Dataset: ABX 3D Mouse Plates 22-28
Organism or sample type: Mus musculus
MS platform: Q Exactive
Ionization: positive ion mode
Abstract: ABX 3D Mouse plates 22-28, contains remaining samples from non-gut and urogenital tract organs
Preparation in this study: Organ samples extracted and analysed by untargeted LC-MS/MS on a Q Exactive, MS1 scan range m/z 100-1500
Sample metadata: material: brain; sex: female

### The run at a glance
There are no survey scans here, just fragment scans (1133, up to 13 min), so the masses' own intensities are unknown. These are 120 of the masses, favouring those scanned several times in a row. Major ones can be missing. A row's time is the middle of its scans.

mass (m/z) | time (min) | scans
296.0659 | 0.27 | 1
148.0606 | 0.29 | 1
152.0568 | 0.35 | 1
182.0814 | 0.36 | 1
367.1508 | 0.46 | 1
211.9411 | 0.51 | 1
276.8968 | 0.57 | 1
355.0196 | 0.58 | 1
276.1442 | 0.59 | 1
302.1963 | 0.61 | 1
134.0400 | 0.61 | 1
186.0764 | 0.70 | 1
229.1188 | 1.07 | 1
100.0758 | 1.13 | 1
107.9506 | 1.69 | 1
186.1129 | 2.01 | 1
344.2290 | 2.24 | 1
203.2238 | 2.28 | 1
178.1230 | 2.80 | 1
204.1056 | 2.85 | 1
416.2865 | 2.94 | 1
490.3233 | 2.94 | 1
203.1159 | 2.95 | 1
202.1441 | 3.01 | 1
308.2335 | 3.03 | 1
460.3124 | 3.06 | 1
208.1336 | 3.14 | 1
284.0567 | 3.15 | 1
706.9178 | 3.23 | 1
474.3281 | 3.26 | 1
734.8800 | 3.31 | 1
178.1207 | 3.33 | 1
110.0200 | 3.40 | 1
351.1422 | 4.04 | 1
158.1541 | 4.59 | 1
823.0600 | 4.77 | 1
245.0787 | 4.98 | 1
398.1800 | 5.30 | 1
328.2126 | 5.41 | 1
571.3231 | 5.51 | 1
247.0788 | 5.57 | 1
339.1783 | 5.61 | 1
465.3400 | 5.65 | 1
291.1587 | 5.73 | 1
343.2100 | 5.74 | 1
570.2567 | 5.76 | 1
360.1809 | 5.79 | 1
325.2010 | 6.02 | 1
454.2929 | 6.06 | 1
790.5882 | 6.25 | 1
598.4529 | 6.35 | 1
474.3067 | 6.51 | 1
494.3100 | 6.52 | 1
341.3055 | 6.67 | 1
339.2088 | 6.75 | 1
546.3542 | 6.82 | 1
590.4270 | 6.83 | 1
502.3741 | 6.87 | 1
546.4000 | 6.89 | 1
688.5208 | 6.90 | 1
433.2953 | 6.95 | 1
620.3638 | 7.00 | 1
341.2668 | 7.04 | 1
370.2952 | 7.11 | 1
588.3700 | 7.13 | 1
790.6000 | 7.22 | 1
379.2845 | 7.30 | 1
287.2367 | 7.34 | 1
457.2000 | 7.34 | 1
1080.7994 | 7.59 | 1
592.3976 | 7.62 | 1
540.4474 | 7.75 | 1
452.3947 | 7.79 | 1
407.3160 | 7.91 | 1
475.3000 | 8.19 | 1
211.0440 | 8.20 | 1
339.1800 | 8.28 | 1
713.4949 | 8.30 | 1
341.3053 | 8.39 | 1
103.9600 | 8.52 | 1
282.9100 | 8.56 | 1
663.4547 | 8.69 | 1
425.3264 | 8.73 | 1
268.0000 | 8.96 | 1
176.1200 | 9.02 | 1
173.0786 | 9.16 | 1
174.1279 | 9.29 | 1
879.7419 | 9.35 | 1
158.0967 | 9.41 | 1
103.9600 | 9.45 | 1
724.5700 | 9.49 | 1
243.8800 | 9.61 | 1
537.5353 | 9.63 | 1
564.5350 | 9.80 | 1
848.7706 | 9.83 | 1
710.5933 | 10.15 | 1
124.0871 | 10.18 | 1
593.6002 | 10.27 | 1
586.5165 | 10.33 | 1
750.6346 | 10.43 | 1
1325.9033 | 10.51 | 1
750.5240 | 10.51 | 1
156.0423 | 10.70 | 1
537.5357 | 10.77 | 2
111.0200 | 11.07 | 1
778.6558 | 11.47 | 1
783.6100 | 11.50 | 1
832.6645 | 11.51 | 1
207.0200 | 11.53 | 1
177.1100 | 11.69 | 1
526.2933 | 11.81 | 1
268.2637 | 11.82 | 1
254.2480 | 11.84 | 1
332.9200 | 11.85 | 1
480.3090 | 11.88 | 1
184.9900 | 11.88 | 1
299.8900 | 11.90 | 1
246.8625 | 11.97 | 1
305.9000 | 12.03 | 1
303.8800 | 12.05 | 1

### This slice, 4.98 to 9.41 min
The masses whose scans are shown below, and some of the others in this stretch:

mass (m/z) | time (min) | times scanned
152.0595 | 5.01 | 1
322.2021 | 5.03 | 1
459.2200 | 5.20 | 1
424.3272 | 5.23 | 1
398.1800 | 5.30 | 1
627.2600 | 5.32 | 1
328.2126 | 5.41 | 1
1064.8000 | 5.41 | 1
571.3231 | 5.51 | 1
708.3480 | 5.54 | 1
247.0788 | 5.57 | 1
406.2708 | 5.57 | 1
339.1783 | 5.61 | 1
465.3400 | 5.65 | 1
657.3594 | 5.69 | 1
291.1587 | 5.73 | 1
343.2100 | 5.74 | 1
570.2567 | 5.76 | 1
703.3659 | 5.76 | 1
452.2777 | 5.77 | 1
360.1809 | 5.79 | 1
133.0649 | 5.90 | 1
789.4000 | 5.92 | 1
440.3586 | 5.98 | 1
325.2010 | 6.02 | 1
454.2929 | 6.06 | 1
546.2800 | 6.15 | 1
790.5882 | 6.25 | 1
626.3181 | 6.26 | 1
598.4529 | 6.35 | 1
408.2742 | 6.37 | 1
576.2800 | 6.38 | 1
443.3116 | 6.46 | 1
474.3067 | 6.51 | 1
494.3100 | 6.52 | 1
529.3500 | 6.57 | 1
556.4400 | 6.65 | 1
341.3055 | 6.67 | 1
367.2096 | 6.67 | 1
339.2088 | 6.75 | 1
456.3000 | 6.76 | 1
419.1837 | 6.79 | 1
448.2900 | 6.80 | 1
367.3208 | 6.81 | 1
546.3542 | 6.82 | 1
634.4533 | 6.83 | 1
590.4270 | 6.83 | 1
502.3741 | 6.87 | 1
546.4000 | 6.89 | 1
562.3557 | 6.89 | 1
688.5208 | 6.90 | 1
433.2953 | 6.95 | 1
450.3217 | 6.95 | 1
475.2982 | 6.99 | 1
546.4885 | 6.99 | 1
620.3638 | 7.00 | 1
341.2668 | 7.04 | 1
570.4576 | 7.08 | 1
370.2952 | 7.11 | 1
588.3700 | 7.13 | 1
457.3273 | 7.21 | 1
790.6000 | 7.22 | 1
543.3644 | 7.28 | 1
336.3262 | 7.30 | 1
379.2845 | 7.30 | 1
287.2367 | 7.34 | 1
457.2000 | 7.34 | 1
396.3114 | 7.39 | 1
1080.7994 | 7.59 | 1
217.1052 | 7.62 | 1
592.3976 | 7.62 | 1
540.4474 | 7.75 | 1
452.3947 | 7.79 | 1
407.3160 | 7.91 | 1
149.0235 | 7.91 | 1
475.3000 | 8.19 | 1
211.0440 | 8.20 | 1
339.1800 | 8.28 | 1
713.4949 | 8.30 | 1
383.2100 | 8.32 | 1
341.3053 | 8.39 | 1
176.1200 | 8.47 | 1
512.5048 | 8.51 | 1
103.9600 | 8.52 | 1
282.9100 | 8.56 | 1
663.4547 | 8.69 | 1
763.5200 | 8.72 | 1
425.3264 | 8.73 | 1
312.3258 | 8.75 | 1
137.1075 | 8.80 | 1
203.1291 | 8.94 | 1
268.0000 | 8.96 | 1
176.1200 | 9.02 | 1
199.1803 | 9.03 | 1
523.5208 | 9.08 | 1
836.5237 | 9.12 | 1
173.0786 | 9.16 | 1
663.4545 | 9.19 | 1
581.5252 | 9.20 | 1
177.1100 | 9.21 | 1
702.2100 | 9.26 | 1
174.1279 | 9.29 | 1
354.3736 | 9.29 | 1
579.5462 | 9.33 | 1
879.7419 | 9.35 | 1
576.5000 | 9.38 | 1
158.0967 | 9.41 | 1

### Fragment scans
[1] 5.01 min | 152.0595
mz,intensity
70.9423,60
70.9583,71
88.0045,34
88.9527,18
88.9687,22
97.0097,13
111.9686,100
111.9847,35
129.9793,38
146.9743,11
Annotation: Not annotated.

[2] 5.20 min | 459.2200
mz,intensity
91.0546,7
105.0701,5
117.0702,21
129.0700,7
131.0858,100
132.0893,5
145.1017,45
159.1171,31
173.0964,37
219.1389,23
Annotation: Likely pobilukast, O=C(O)CCSC(c1ccccc1CCCCCCCCc1ccccc1)C(O)C(=O)O (C26H34O5S, [M+H]+). Estimated probability 0.78.
Peaks:
  m/z 91.0546 C7H7+ benzyl/tropylium
  m/z 105.0701 C8H9+ (*CCc1ccccc1)
  m/z 117.0702 C9H9+
  m/z 129.0700 C10H9+
  m/z 131.0858 C10H11+
  m/z 145.1017 C11H13+
  m/z 159.1171 C12H15+
  m/z 173.0964 C12H13O+
  m/z 219.1389 C14H19O2+
Candidates for C26H34O5S [M+H]+, with the chance of each:
  pobilukast, O=C(O)CCSC(c1ccccc1CCCCCCCCc1ccccc1)C(O)C(=O)O, p=78%
  other, p=22%

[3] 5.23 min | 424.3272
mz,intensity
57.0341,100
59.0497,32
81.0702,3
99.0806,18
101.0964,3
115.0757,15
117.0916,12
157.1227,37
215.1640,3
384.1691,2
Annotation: Tentatively C=CCOCC(C)OCC(C)OCC(C)OCC(C)OCC(C)OCC(C)O (C21H42O7, [M+NH4]+). Estimated probability 0.62. Likely class: Organooxygen compounds.
Peaks:
  m/z 57.0341 C3H5O+
  m/z 59.0497 C3H7O+
  m/z 99.0806 C6H11O+
  m/z 115.0757 C6H11O2+
  m/z 117.0916 C6H13O2+
  m/z 157.1227 C9H17O2+
Candidates for C21H42O7 [M+NH4]+, with the chance of each:
  C=CCOCC(C)OCC(C)OCC(C)OCC(C)OCC(C)OCC(C)O, p=62%
  C=CCOC(C)COC(C)COC(C)COC(C)COC(C)COC(C)CO (in silico), p=3%
  other, p=35%

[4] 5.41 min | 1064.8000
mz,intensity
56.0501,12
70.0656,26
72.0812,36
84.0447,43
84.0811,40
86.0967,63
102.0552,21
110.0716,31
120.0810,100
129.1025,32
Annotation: By mass alone: 129.1025 C6H13N2O+, 120.0810 C8H10N+, 110.0716 C5H8N3+, 102.0552 C4H8NO2+, 86.0967 C5H12N+, 84.0811 C5H10N+, 84.0447 C4H6NO+, 72.0812 C4H10N+, 70.0656 C4H8N+, 56.0501 C3H6N+.

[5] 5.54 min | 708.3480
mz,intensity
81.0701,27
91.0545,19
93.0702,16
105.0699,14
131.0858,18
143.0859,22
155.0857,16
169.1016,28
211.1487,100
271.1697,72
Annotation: C32H54NO16+; most likely C32H50O16 as [M+NH4]+. No structure assigned. Estimated probability 0.84.
Peaks:
  m/z 81.0701 C6H9+
  m/z 91.0545 C7H7+
  m/z 93.0702 C7H9+
  m/z 105.0699 C8H9+
  m/z 131.0858 C10H11+
  m/z 143.0859 C11H11+
  m/z 155.0857 C12H11+
  m/z 169.1016 C13H13+
  m/z 211.1487 C16H19+
  m/z 271.1697 C18H23O2+

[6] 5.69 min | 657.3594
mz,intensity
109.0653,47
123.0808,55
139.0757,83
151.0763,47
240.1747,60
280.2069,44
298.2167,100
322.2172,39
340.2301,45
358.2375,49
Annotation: By mass alone: 151.0763 C9H11O2+, 123.0808 C8H11O+, 109.0653 C7H9O+. Tentative formulas, best first: C32H53N2O12+, score 0.21.

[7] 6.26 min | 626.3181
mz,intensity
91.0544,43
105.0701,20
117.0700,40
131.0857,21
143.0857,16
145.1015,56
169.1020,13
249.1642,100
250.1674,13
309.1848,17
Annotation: Best ion formula, uncertain: C31H48NO12+. Estimated probability 0.78.
Peaks:
  m/z 91.0544 C7H7+
  m/z 105.0701 C8H9+
  m/z 117.0700 C9H9+
  m/z 131.0857 C10H11+
  m/z 143.0857 C11H11+
  m/z 145.1015 C11H13+
  m/z 169.1020 C13H13+
  m/z 249.1642 C19H21+
  m/z 309.1848 C21H25O2+

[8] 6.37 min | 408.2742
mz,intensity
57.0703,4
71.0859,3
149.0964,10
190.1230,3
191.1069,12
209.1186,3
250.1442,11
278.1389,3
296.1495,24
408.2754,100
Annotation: C23H38NO5+; most likely C23H37NO5 as [M+H]+. No structure assigned. Estimated probability 0.71. Likely class: Carboxylic acids and derivatives.
Peaks:
  m/z 57.0703 C4H9+
  m/z 71.0859 C5H11+
  m/z 149.0964 C10H13O+
  m/z 190.1230 C12H16NO+
  m/z 191.1069 C12H15O2+
  m/z 250.1442 C14H20NO3+
  m/z 278.1389 C15H20NO4+
  m/z 296.1495 C15H22NO5+
  m/z 408.2754 precursor

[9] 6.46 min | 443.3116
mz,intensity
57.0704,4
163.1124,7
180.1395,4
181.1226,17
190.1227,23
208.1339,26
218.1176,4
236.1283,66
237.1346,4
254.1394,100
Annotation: Best ion formula, uncertain: C23H43N2O6+. Another ion of the same compound would help confirm this. Estimated probability 0.70.
Peaks:
  m/z 57.0704 C4H9+
  m/z 163.1124 C11H15O+
  m/z 181.1226 C11H17O2+
  m/z 190.1227 C12H16NO+
  m/z 208.1339 C12H18NO2+
  m/z 236.1283 C13H18NO3+
  m/z 254.1394 C13H20NO4+

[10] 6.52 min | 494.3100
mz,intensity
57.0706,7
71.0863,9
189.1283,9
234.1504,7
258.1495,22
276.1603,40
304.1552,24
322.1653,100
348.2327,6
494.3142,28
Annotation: Best ion formula, uncertain: C23H40N7O5+. This spectrum alone may not be enough to confirm it. Estimated probability 0.69.
Peaks:
  m/z 57.0706 C4H9+
  m/z 71.0863 C5H11+
  m/z 189.1283 C13H17O+
  m/z 258.1495 C16H20NO2+
  m/z 276.1603 C16H22NO3+
  m/z 304.1552 C17H22NO4+
  m/z 322.1653 C17H24NO5+
  m/z 494.3142 precursor

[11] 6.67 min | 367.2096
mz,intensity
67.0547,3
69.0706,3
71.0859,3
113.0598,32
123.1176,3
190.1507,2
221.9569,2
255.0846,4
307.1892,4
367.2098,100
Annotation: C18H32NaO6+; most likely C18H32O6 as [M+Na]+. No structure assigned. Estimated probability 0.87.
Peaks:
  m/z 67.0547 C5H7+
  m/z 69.0706 C5H9+
  m/z 71.0859 C5H11+
  m/z 113.0598 C6H9O2+
  m/z 123.1176 C9H15+
  m/z 255.0846 C10H16NaO6+
  m/z 307.1892 C16H28NaO4+ (C2H4O2 lost)
  m/z 367.2098 precursor

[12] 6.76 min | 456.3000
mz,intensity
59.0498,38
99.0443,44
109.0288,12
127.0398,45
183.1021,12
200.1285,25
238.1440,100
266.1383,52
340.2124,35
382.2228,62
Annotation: By mass alone: 127.0398 C6H7O3+, 109.0288 C6H5O2+, 99.0443 C5H7O2+, 59.0498 C3H7O+.

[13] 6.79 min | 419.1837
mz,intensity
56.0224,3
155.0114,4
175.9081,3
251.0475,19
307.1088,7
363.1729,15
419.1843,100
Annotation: The ion is C24H28NaO5+. Another ion of the same compound would help confirm this.

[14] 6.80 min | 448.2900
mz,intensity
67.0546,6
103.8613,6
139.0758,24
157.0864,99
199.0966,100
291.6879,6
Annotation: By mass alone: 157.0864 C8H13O3+, 139.0758 C8H11O2+, 67.0546 C5H7+. Tentative formulas, best first: C22H42NO8+, score 0.31.

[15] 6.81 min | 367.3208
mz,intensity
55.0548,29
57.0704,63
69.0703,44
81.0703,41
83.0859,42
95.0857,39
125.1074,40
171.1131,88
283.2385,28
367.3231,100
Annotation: The ion is C23H43O3+. Estimated probability 1.00. Likely class: Glycerolipids.
Peaks:
  m/z 55.0548 C4H7+
  m/z 57.0704 C4H9+
  m/z 69.0703 C5H9+
  m/z 81.0703 C6H9+
  m/z 83.0859 C6H11+
  m/z 95.0857 C7H11+
  m/z 367.3231 precursor

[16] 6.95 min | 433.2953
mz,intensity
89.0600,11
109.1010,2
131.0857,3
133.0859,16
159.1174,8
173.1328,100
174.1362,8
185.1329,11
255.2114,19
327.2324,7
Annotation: Tentatively CC(C)c1ccc2c(c1)CCC1C(C)(C(=O)OCCOCCOCCO)CCCC21C (C26H40O5, [M+H]+). Estimated probability 0.68. Likely class: Prenol lipids.
Peaks:
  m/z 159.1174 C12H15+
  m/z 173.1328 C13H17+
  m/z 185.1329 C14H17+
  m/z 255.2114 C19H27+
  m/z 327.2324 C22H31O2+
Candidates for C26H40O5 [M+H]+, with the chance of each:
  CC(C)c1ccc2c(c1)CCC1C(C)(C(=O)OCCOCCOCCO)CCCC21C, p=68%
  other, p=32%

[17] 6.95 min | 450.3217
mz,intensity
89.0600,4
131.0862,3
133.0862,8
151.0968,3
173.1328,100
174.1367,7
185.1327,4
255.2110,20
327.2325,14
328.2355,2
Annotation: Comes out with scan 16, and together they fit one molecule, C26H40O5, as [M+H]+ there and [M+NH4]+ here. Likely CC(C)c1ccc2c(c1)CCC1C(C)(C(=O)OCCOCCOCCO)CCCC21C (C26H40O5, [M+NH4]+). Estimated probability 0.74. Likely class: Prenol lipids.
Peaks:
  m/z 173.1328 C13H17+
  m/z 185.1327 C14H17+
  m/z 255.2110 C19H27+ (*C1(C)CCCC2(C)c3ccc(C(C)C)cc3CCC12)
Candidates for C26H40O5 [M+NH4]+, with the chance of each:
  CC(C)c1ccc2c(c1)CCC1C(C)(C(=O)OCCOCCOCCO)CCCC21C, p=74%
  other, p=26%

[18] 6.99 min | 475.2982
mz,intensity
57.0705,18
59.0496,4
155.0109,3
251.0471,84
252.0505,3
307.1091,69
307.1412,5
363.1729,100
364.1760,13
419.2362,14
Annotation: Tentatively bis(2,4-ditert-butylphenyl) hydrogen phosphate, CC(C)(C)c1ccc(OP(=O)(O)Oc2ccc(C(C)(C)C)cc2C(C)(C)C)c(C(C)(C)C)c1 (C28H43O4P, [M+H]+). Estimated probability 0.58. Likely class: Organic phosphoric acids and derivatives.
Peaks:
  m/z 57.0705 C4H9+
  m/z 59.0496 C3H7O+
  m/z 251.0471 C12H12O4P+
  m/z 307.1091 C16H20O4P+
  m/z 363.1729 C20H28O4P+
  m/z 419.2362 C24H36O4P+ (C4H8 lost)
Candidates for C28H43O4P [M+H]+, with the chance of each:
  bis(2,4-ditert-butylphenyl) hydrogen phosphate, CC(C)(C)c1ccc(OP(=O)(O)Oc2ccc(C(C)(C)C)cc2C(C)(C)C)c(C(C)(C)C)c1, p=58%
  other, p=42%

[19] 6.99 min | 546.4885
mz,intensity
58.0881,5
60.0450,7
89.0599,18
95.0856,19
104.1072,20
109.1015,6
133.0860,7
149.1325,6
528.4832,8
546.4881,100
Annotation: Best ion formula, uncertain: C35H64NO3+. Estimated probability 0.80.
Peaks:
  m/z 60.0450 C2H6NO+
  m/z 95.0856 C7H11+
  m/z 104.1072 C5H14NO+
  m/z 109.1015 C8H13+
  m/z 149.1325 C11H17+
  m/z 546.4881 precursor

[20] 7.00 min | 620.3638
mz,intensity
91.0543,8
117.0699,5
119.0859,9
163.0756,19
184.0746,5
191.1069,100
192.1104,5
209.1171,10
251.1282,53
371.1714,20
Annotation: Tentative formulas, best first: C30H54NO12+, score 0.54. Assuming C30H54NO12+: assigned ions: 371.1714 C18H27O8+, 251.1282 C14H19O4+, 209.1171 C12H17O3+, 191.1069 C12H15O2+, 163.0756 C10H11O2+, 119.0859 C9H11+, 117.0699 C9H9+, 91.0543 C7H7+.

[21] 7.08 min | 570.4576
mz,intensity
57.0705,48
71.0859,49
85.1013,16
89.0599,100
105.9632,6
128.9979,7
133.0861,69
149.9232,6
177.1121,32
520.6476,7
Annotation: [M+NH4]+ of C29H60O9; a weak lead is CCCCCCCCCCCCCOCCOCCOCCOCCOCCOCCOCCOCCO or something close to it. Estimated probability 0.54. Likely class: Organooxygen compounds.
Peaks:
  m/z 57.0705 C4H9+
  m/z 71.0859 C5H11+
  m/z 85.1013 C6H13+
  m/z 89.0599 C4H9O2+
  m/z 133.0861 C6H13O3+
  m/z 177.1121 C8H17O4+

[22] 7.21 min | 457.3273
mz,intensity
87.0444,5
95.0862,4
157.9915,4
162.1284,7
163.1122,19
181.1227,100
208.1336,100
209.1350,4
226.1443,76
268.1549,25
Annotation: Best ion formula, uncertain: C24H45N2O6+. Estimated probability 0.62.
Peaks:
  m/z 87.0444 C4H7O2+
  m/z 95.0862 C7H11+
  m/z 162.1284 C11H16N+
  m/z 163.1122 C11H15O+
  m/z 181.1227 C11H17O2+
  m/z 208.1336 C12H18NO2+
  m/z 226.1443 C12H20NO3+
  m/z 268.1549 C14H22NO4+

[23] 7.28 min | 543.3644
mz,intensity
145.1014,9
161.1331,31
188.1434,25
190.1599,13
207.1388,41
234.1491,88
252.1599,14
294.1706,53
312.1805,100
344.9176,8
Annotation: Best ion formula, uncertain: C28H51N2O8+. Estimated probability 0.81.
Peaks:
  m/z 145.1014 C11H13+
  m/z 161.1331 C12H17+
  m/z 188.1434 C13H18N+
  m/z 190.1599 C13H20N+
  m/z 207.1388 C13H19O2+
  m/z 234.1491 C14H20NO2+
  m/z 252.1599 C14H22NO3+
  m/z 294.1706 C16H24NO4+
  m/z 312.1805 C16H26NO5+

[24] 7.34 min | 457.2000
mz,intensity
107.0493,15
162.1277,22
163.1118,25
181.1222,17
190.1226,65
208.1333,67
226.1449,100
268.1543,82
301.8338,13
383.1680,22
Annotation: By mass alone: 163.1118 C11H15O+, 162.1277 C11H16N+, 107.0493 C7H7O+. Tentative formulas, best first: C21H33N2O7S+, score 0.08.

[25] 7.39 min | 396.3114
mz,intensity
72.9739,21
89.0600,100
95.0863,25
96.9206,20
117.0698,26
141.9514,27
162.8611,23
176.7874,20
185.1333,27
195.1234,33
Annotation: Best ion formula, uncertain: C23H42NO4+. Estimated probability 0.76.
Peaks:
  m/z 95.0863 C7H11+
  m/z 117.0698 C9H9+
  m/z 185.1333 C14H17+

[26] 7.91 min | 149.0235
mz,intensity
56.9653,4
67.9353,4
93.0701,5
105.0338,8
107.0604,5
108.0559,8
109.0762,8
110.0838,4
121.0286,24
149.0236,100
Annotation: The ion is C8H5O3+.

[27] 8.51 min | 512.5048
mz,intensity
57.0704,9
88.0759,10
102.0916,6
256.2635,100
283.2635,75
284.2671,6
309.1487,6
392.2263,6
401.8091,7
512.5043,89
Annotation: The ion is C32H66NO3+. Estimated probability 0.99.
Peaks:
  m/z 57.0704 C4H9+
  m/z 88.0759 C4H10NO+
  m/z 102.0916 C5H12NO+
  m/z 256.2635 C16H34NO+
  m/z 283.2635 C18H35O2+
  m/z 512.5043 precursor

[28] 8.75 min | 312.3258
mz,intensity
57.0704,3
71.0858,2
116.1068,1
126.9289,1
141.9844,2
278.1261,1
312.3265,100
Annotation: The ion is C20H42NO+. Estimated probability 0.99.
Peaks:
  m/z 57.0704 C4H9+
  m/z 71.0858 C5H11+
  m/z 116.1068 C6H14NO+
  m/z 312.3265 precursor

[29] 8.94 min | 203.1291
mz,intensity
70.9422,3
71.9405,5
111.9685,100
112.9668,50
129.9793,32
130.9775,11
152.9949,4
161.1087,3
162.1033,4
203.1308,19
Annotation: Best ion formula, uncertain: C11H15N4+. This spectrum alone may not be enough to confirm it. Much of the strong signal is not assigned to this ion.

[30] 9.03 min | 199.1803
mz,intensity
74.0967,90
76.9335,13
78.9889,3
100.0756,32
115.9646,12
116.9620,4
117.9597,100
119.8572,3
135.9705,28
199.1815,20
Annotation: C11H23N2O+; most likely C11H22N2O as [M+H]+. No structure assigned.

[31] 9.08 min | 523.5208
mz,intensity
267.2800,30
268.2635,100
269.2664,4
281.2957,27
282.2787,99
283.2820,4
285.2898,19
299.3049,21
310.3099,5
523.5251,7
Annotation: C33H67N2O2+; most likely C33H66N2O2 as [M+H]+. No structure assigned. Estimated probability 0.98. Likely class: Fatty Acyls.
Peaks:
  m/z 267.2800 C17H35N2+
  m/z 268.2635 C17H34NO+
  m/z 281.2957 C18H37N2+
  m/z 282.2787 C18H36NO+
  m/z 285.2898 C17H37N2O+
  m/z 310.3099 C20H40NO+
  m/z 523.5251 precursor
Candidates for C33H66N2O2 [M+H]+, with the chance of each:
  N-[(hexadecanoylamino)methyl]hexadecanamide, CCCCCCCCCCCCCCCC(=O)NCNC(=O)CCCCCCCCCCCCCCC, p=11%
  CCCCCCCCCCCCCCCC(=O)NCCNC(=O)CCCCCCCCCCCCCC (in silico), p=7%
  N-[3-(pentadecanoylamino)propyl]pentadecanamide, CCCCCCCCCCCCCCC(=O)NCCCNC(=O)CCCCCCCCCCCCCC, p=4%
  other, p=78%

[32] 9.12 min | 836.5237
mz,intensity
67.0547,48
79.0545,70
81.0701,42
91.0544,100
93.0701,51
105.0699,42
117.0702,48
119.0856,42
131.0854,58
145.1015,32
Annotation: The ion is C49H75NO8P+. Estimated probability 0.95. Likely class: Glycerophospholipids.
Peaks:
  m/z 67.0547 C5H7+
  m/z 79.0545 C6H7+
  m/z 81.0701 C6H9+
  m/z 91.0544 C7H7+
  m/z 93.0701 C7H9+
  m/z 105.0699 C8H9+
  m/z 117.0702 C9H9+
  m/z 119.0856 C9H11+
  m/z 131.0854 C10H11+
  m/z 145.1015 C11H13+

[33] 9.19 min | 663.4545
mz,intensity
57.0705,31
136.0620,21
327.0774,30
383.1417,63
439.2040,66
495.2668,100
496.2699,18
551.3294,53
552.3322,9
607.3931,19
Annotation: Likely Tris(2,4-di-tert-butylphenyl)phosphate, CC(C)(C)c1ccc(OP(=O)(Oc2ccc(C(C)(C)C)cc2C(C)(C)C)Oc2ccc(C(C)(C)C)cc2C(C)(C)C)c(C(C)(C)C)c1 (C42H63O4P, [M+H]+). Estimated probability 0.81. Likely class: Organic phosphoric acids and derivatives.
Peaks:
  m/z 57.0705 C4H9+ (*C(C)(C)C)
  m/z 327.0774 C18H16O4P+
  m/z 383.1417 C22H24O4P+
  m/z 439.2040 C26H32O4P+
  m/z 495.2668 C30H40O4P+
  m/z 551.3294 C34H48O4P+
  m/z 607.3931 C38H56O4P+ (C4H8 lost)
Candidates for C42H63O4P [M+H]+, with the chance of each:
  Tris(2,4-di-tert-butylphenyl)phosphate, CC(C)(C)c1ccc(OP(=O)(Oc2ccc(C(C)(C)C)cc2C(C)(C)C)Oc2ccc(C(C)(C)C)cc2C(C)(C)C)c(C(C)(C)C)c1, p=81%
  other, p=19%

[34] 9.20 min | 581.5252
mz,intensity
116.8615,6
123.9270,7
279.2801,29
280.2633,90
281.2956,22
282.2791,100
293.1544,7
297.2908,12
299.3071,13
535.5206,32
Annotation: Best ion formula, uncertain: C35H69N2O4+. Estimated probability 0.72.
Peaks:
  m/z 279.2801 C18H35N2+
  m/z 280.2633 C18H34NO+
  m/z 281.2956 C18H37N2+
  m/z 282.2791 C18H36NO+
  m/z 297.2908 C18H37N2O+
  m/z 299.3071 C18H39N2O+
  m/z 535.5206 C34H67N2O2+ (CH2O2 lost)

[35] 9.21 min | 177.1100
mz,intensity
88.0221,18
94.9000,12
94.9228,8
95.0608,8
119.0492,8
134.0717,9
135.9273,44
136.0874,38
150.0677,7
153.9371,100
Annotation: By mass alone: 95.0608 C5H7N2+.

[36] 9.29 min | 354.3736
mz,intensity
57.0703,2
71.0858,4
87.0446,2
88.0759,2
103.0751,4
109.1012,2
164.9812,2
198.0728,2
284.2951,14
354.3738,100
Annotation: C23H48NO+; most likely C23H47NO as [M+H]+. No structure assigned. Estimated probability 0.93.
Peaks:
  m/z 57.0703 C4H9+
  m/z 71.0858 C5H11+
  m/z 88.0759 C4H10NO+
  m/z 109.1012 C8H13+
  m/z 284.2951 C18H38NO+ (C5H10 lost)
  m/z 354.3738 precursor
Candidates for C23H47NO [M+H]+, with the chance of each:
  N-(3-methylbutyl)octadecanamide, CCCCCCCCCCCCCCCCCC(=O)NCCC(C)C, p=42%
  N-(3-methylbutan-2-yl)octadecanamide, CCCCCCCCCCCCCCCCCC(=O)NC(C)C(C)C, p=13%
  other, p=45%

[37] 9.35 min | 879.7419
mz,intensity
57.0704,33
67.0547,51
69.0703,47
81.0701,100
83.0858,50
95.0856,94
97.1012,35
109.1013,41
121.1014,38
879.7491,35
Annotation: C55H100NaO6+; most likely C55H100O6 as [M+Na]+. No structure assigned. Estimated probability 0.91. Likely class: Glycerolipids.
Peaks:
  m/z 57.0704 C4H9+
  m/z 67.0547 C5H7+
  m/z 69.0703 C5H9+
  m/z 81.0701 C6H9+
  m/z 83.0858 C6H11+
  m/z 95.0856 C7H11+
  m/z 97.1012 C7H13+
  m/z 109.1013 C8H13+
  m/z 121.1014 C9H13+
  m/z 879.7491 precursor

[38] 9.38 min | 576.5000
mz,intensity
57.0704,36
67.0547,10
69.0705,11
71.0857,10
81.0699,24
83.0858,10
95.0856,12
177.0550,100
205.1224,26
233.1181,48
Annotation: C36H66NO4+; most likely C36H62O4 as [M+NH4]+. No structure assigned. Estimated probability 0.90.
Peaks:
  m/z 57.0704 C4H9+
  m/z 67.0547 C5H7+
  m/z 69.0705 C5H9+
  m/z 71.0857 C5H11+
  m/z 81.0699 C6H9+
  m/z 83.0858 C6H11+
  m/z 95.0856 C7H11+
  m/z 177.0550 C10H9O3+
  m/z 205.1224 C13H17O2+
  m/z 233.1181 C14H17O3+

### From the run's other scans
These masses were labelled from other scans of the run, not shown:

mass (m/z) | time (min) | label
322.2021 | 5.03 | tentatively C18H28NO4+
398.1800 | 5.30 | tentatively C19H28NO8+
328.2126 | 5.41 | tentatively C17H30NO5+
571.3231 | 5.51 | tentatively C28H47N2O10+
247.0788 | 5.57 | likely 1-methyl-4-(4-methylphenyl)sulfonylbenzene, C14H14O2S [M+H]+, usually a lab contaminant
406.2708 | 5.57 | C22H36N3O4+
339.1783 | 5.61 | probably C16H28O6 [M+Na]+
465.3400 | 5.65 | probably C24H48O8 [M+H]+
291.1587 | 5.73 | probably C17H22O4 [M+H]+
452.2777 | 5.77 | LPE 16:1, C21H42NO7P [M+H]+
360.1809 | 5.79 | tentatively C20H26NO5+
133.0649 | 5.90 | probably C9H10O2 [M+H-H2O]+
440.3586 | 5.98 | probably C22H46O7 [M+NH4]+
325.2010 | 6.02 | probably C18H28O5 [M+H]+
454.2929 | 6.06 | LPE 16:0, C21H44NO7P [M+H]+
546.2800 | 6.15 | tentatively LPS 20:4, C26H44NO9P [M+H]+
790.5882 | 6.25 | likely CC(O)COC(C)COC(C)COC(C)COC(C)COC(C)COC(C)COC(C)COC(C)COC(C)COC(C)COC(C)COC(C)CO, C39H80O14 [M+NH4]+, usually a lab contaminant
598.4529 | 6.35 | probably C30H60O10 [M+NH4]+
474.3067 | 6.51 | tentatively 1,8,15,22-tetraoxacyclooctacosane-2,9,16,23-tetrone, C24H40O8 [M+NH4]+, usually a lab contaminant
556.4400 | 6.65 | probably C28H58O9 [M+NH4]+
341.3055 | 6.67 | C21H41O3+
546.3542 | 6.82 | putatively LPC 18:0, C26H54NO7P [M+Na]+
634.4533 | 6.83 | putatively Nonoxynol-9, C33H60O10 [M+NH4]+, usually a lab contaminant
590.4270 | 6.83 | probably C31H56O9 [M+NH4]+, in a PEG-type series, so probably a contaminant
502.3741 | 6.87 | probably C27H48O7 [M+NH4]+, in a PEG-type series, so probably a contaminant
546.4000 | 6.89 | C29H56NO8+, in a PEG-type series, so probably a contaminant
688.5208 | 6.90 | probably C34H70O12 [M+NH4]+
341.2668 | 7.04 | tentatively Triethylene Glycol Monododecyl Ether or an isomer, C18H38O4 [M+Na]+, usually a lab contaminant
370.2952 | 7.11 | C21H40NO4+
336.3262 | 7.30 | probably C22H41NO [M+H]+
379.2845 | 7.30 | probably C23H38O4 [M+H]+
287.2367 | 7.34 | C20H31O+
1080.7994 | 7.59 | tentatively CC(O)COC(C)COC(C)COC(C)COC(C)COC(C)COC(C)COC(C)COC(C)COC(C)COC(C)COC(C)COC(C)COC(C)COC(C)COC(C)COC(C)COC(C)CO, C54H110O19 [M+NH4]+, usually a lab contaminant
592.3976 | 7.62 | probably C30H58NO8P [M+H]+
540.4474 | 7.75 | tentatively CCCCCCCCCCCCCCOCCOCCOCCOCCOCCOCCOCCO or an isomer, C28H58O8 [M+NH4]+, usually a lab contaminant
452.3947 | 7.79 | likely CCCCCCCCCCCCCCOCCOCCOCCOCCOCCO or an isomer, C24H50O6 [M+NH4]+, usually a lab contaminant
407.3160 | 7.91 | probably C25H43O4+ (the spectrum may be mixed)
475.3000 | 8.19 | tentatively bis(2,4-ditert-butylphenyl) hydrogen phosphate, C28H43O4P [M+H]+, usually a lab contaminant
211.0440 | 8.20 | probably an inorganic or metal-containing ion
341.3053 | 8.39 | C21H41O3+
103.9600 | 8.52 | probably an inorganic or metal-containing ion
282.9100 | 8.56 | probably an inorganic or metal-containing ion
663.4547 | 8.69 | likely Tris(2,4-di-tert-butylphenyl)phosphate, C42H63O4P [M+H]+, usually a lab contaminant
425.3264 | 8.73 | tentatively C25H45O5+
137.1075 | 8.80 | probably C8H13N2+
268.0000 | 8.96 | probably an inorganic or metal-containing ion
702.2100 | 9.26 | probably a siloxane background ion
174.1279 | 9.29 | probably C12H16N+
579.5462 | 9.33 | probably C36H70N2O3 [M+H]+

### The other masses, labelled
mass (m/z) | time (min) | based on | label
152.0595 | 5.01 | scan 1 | not assigned
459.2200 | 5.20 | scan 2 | likely pobilukast, C26H34O5S [M+H]+
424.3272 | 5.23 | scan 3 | tentatively C=CCOCC(C)OCC(C)OCC(C)OCC(C)OCC(C)OCC(C)O, C21H42O7 [M+NH4]+, usually a lab contaminant
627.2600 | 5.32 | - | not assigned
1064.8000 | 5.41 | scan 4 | not assigned
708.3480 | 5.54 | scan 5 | probably C32H50O16 [M+NH4]+
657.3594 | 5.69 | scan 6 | not assigned
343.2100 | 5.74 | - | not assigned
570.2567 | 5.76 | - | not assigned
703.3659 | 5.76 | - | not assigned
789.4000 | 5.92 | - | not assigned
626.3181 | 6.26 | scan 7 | tentatively C31H48NO12+
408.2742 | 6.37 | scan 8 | probably C23H37NO5 [M+H]+
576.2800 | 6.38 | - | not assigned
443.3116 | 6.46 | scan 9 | tentatively C23H43N2O6+
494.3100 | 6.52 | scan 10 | tentatively C23H40N7O5+
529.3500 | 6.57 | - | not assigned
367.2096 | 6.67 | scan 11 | probably C18H32O6 [M+Na]+
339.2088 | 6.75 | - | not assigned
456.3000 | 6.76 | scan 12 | not assigned
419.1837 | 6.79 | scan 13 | probably C24H28NaO5+
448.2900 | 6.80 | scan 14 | not assigned
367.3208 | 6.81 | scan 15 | C23H43O3+
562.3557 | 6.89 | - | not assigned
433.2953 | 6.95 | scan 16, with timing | probably [M+H]+ of the molecule that gives 450.3217 (C26H40O5), usually a lab contaminant
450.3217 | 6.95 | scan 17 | likely CC(C)c1ccc2c(c1)CCC1C(C)(C(=O)OCCOCCOCCO)CCCC21C, C26H40O5 [M+NH4]+, usually a lab contaminant
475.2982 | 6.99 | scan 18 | tentatively bis(2,4-ditert-butylphenyl) hydrogen phosphate, C28H43O4P [M+H]+, usually a lab contaminant
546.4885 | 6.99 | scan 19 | tentatively C35H64NO3+
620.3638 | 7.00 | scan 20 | not assigned
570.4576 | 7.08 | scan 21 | tentatively CCCCCCCCCCCCCOCCOCCOCCOCCOCCOCCOCCOCCO or an isomer, C29H60O9 [M+NH4]+, usually a lab contaminant
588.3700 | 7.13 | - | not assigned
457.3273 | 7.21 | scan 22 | tentatively C24H45N2O6+
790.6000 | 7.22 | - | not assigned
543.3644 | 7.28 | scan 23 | tentatively C28H51N2O8+
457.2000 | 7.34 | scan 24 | not assigned
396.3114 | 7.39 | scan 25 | tentatively C23H42NO4+
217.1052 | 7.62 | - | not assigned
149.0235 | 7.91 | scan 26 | probably C8H5O3+
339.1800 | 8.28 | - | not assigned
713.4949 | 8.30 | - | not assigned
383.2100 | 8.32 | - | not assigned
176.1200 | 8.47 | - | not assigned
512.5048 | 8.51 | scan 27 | C32H66NO3+
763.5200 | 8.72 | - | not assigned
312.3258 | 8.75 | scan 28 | C20H42NO+
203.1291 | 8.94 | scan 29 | tentatively C11H15N4+ (the spectrum may be mixed)
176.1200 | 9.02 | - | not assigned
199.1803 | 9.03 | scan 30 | probably C11H22N2O [M+H]+
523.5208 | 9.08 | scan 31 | probably C33H66N2O2 [M+H]+
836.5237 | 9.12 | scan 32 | C49H75NO8P+
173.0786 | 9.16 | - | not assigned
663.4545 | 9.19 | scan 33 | likely Tris(2,4-di-tert-butylphenyl)phosphate, C42H63O4P [M+H]+, usually a lab contaminant
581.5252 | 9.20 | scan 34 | tentatively C35H69N2O4+
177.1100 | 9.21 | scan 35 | not assigned
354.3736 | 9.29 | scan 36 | probably C23H47NO [M+H]+
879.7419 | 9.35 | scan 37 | probably C55H100O6 [M+Na]+
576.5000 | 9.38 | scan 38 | probably C36H62O4 [M+NH4]+
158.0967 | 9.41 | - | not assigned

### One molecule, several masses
- At 6.95 min, 2 masses probably come from one molecule, likely CC(C)c1ccc2c(c1)CCC1C(C)(C(=O)OCCOCCOCCO)CCCC21C (C26H40O5), usually a lab contaminant: 450.3217 [M+NH4]+ and 433.2953 [M+H]+.